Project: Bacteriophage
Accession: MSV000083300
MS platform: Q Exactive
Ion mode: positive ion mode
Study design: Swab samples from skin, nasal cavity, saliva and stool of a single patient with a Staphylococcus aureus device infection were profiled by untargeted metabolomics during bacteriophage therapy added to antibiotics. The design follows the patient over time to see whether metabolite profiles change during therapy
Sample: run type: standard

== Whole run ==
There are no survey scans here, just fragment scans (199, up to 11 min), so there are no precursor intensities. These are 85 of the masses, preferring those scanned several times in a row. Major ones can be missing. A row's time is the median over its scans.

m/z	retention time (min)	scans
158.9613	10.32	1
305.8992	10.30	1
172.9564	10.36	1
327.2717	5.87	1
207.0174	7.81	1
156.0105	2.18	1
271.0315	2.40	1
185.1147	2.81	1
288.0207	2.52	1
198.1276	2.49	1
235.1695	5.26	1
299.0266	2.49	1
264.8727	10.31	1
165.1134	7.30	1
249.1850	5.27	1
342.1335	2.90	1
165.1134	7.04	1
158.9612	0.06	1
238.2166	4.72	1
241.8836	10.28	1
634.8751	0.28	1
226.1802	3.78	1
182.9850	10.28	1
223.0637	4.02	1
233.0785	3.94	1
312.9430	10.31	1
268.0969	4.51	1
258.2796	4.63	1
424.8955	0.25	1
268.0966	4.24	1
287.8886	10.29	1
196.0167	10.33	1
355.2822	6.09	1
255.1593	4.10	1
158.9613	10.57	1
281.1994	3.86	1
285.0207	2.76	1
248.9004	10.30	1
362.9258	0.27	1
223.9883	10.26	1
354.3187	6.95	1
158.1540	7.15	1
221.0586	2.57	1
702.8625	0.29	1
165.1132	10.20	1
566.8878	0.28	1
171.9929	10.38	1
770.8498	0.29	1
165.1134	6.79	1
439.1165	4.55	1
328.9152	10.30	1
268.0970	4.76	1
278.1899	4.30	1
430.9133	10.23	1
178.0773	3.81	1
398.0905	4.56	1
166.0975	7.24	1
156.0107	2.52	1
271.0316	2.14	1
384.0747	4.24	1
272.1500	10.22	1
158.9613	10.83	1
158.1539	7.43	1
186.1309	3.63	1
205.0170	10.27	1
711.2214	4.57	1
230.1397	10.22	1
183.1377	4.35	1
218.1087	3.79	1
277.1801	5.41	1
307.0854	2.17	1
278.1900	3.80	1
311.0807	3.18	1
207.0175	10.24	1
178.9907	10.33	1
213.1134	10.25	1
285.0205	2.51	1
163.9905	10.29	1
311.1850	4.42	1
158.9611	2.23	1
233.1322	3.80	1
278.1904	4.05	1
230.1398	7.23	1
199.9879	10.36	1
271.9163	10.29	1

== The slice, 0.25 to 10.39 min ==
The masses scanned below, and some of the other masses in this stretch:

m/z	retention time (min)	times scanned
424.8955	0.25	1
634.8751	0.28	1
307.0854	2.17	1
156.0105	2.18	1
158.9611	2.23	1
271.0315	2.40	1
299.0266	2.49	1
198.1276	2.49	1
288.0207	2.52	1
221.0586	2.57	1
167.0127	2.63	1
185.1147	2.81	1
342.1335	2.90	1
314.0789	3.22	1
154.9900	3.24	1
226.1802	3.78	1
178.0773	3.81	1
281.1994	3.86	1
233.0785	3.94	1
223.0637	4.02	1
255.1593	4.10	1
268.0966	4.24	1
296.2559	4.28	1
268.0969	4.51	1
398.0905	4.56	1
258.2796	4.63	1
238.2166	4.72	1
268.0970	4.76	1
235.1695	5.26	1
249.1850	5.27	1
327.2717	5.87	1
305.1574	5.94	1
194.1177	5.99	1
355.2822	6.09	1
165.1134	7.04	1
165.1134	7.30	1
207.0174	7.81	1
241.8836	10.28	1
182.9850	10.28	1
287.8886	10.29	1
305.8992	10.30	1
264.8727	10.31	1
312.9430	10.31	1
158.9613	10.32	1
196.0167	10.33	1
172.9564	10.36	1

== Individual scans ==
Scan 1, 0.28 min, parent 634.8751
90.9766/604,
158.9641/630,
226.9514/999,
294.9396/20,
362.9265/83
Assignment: Likely salt cluster ion.

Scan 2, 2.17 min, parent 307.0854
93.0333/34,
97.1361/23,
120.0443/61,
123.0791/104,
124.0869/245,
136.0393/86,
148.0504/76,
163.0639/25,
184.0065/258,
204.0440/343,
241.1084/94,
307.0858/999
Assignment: [M+H]+ of C13H14N4O3S, probably Cc1cc(C)nc(NS(=O)(=O)c2ccc(NC=O)cc2)n1. Likely class: Benzene and substituted derivatives.
Peaks:
  m/z 93.0333 C6H5O+
  m/z 120.0443 C7H6NO+
  m/z 123.0791 C6H9N3+•
  m/z 124.0869 C6H10N3+
  m/z 136.0393 C7H6NO2+
  m/z 148.0504 C7H6N3O+
  m/z 184.0065 C7H6NO3S+
  m/z 204.0440 C6H10N3O3S+
  m/z 241.1084 C13H13N4O+
  m/z 307.0858 C13H15N4O3S+ precursor
Structure candidates for C13H14N4O3S [M+H]+, most likely first:
  Cc1cc(C)nc(NS(=O)(=O)c2ccc(NC=O)cc2)n1 72%
  other 28%

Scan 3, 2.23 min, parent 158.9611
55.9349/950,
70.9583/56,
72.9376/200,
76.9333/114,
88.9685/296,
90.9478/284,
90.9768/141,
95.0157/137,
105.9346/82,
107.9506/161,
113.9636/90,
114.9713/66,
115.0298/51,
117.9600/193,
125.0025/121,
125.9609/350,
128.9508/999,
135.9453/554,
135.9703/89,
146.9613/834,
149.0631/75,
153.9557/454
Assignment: Likely inorganic or metal-containing ion.

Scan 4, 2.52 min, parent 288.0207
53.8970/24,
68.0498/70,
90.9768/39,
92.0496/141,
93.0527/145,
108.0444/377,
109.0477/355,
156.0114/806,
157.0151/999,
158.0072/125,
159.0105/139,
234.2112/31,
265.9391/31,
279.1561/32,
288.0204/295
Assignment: [M+H]+ of C10H10ClN3O3S; best candidate, uncertain: Cc1onc(NS(=O)(=O)c2ccc(N)cc2)c1Cl.
Peaks:
  m/z 68.0498 C4H6N+
  m/z 92.0496 C6H6N+
  m/z 108.0444 C6H6NO+
  m/z 156.0114 C6H6NO2S+
  m/z 159.0105 C6H7O3S+
  m/z 288.0204 C10H11ClN3O3S+ precursor
Structure candidates for C10H10ClN3O3S [M+H]+, most likely first:
  Cc1onc(NS(=O)(=O)c2ccc(N)cc2)c1Cl 65%
  other 35%

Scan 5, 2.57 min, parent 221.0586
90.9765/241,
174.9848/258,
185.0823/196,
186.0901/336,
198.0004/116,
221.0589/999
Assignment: Ion formula C10H10ClN4+; adduct and structure open. This scan alone may not settle the call.

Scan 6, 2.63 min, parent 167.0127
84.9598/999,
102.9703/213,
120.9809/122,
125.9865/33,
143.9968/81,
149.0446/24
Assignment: Likely inorganic or metal-containing ion.

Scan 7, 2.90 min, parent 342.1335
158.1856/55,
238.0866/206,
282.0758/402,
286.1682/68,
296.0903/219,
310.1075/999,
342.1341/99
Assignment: Ion formula probably C19H20NO5+.
Peaks:
  m/z 238.0866 C15H12NO2+
  m/z 282.0758 C16H12NO4+
  m/z 310.1075 C18H16NO4+
  m/z 342.1341 C19H20NO5+ precursor

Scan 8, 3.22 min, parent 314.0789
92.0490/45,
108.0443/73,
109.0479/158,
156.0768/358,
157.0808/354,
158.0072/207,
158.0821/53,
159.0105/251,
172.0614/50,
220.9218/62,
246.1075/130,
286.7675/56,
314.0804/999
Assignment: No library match. No confident formula.

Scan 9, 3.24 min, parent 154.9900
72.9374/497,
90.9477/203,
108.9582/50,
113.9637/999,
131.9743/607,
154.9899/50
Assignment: Likely inorganic or metal-containing ion.

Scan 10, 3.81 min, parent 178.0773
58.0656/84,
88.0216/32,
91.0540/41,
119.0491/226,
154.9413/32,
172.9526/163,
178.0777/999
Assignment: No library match. No confident formula.

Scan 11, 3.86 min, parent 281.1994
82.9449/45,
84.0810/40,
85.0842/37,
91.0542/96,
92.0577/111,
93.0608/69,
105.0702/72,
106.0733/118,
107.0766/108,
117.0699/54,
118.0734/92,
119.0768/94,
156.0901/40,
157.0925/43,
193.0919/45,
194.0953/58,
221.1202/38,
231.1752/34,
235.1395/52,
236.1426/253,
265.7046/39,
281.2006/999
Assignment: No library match. No confident formula. Losses from the precursor: C2H7N to 236.1426.

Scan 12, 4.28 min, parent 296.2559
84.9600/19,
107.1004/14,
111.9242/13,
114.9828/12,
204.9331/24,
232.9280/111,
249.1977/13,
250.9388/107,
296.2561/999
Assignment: Likely inorganic or metal-containing ion.

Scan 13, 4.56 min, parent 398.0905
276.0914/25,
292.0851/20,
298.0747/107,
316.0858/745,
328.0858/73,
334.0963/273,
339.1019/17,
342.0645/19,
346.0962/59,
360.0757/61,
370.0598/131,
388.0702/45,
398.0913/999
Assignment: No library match. Candidate ion formulas, none certain: C17H20NO8S+, score 0.84; C20H17ClN3O4+, score 0.15. Under C17H20NO8S+: fragments: 370.0598 C15H16NO8S+, 360.0757 C14H18NO8S+, 328.0858 C14H18NO6S+, 316.0858 C13H18NO6S+, 298.0747 C13H16NO5S+. Losses from the precursor: C2H4 to 370.0598.

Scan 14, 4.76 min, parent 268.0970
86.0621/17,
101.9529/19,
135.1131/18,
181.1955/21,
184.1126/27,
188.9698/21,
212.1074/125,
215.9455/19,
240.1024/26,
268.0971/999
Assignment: Ion formula C16H14NO3+; adduct and structure open. This scan alone may not settle the call.
Peaks:
  m/z 184.1126 C13H14N+
  m/z 212.1074 C14H14NO+
  m/z 240.1024 C15H14NO2+
  m/z 268.0971 C16H14NO3+ precursor

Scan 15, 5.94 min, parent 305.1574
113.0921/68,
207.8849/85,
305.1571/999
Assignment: Ion formula C12H26NaO7+; adduct and structure open. Another ion of the same compound would help confirm this.

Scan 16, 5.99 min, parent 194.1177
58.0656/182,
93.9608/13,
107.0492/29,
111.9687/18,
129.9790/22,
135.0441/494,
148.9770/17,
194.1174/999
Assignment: Ion C11H16NO2+, likely [M]+ of C11H16NO2; structure open.
Peaks:
  m/z 58.0656 C3H8N+
  m/z 107.0492 C7H7O+
  m/z 135.0441 C8H7O2+
  m/z 194.1174 C11H16NO2+ precursor
Structure candidates for C11H16NO2 [M]+, most likely first:
  (4-carboxyphenyl)methyl-trimethylazanium, C[N+](C)(C)Cc1ccc(C(=O)O)cc1 52%
  (3-carboxyphenyl)methyl-trimethylazanium, C[N+](C)(C)Cc1cccc(C(=O)O)c1 6%
  other 42%

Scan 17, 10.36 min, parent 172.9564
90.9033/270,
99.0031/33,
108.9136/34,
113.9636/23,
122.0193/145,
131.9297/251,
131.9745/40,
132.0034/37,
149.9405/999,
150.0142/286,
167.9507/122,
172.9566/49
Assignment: Likely inorganic or metal-containing ion.

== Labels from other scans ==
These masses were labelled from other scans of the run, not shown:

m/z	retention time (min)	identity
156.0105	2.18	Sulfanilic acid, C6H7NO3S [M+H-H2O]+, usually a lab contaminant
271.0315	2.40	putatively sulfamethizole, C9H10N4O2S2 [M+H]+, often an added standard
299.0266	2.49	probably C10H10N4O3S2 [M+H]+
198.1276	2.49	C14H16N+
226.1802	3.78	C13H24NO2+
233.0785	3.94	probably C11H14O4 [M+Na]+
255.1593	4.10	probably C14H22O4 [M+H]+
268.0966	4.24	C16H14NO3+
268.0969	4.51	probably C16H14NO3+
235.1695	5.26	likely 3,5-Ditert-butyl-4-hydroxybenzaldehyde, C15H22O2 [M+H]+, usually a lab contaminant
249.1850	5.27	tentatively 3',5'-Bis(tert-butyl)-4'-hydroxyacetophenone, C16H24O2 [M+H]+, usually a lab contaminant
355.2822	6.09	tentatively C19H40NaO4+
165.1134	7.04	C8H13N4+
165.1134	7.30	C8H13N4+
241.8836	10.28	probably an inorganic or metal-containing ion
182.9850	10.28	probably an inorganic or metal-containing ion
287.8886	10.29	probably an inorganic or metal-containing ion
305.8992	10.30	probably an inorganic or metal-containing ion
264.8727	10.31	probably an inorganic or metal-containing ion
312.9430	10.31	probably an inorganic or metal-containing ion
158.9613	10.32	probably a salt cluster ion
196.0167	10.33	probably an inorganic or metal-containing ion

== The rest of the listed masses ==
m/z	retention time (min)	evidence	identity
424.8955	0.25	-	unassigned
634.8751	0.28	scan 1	probably a salt cluster ion
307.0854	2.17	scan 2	likely Cc1cc(C)nc(NS(=O)(=O)c2ccc(NC=O)cc2)n1, C13H14N4O3S [M+H]+
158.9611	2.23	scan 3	probably an inorganic or metal-containing ion
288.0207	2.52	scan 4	tentatively Cc1onc(NS(=O)(=O)c2ccc(N)cc2)c1Cl, C10H10ClN3O3S [M+H]+, often an added standard
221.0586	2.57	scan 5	probably C10H10ClN4+
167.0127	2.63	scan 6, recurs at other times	probably an inorganic or metal-containing ion (perhaps background, or a peak's tail)
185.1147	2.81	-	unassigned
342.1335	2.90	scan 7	tentatively C19H20NO5+
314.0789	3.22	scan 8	unassigned
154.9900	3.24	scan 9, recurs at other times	probably an inorganic or metal-containing ion (perhaps background, or a peak's tail)
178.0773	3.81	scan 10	unassigned
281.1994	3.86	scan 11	unassigned
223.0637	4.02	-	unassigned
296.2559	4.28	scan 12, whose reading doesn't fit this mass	unassigned
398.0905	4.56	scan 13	unassigned
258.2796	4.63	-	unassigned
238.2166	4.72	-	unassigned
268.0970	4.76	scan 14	probably C16H14NO3+
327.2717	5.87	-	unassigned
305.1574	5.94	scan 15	probably C12H26NaO7+
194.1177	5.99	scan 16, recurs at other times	probably C11H16NO2 [M]+ (perhaps background, or a peak's tail)
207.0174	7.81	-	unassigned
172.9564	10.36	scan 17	probably an inorganic or metal-containing ion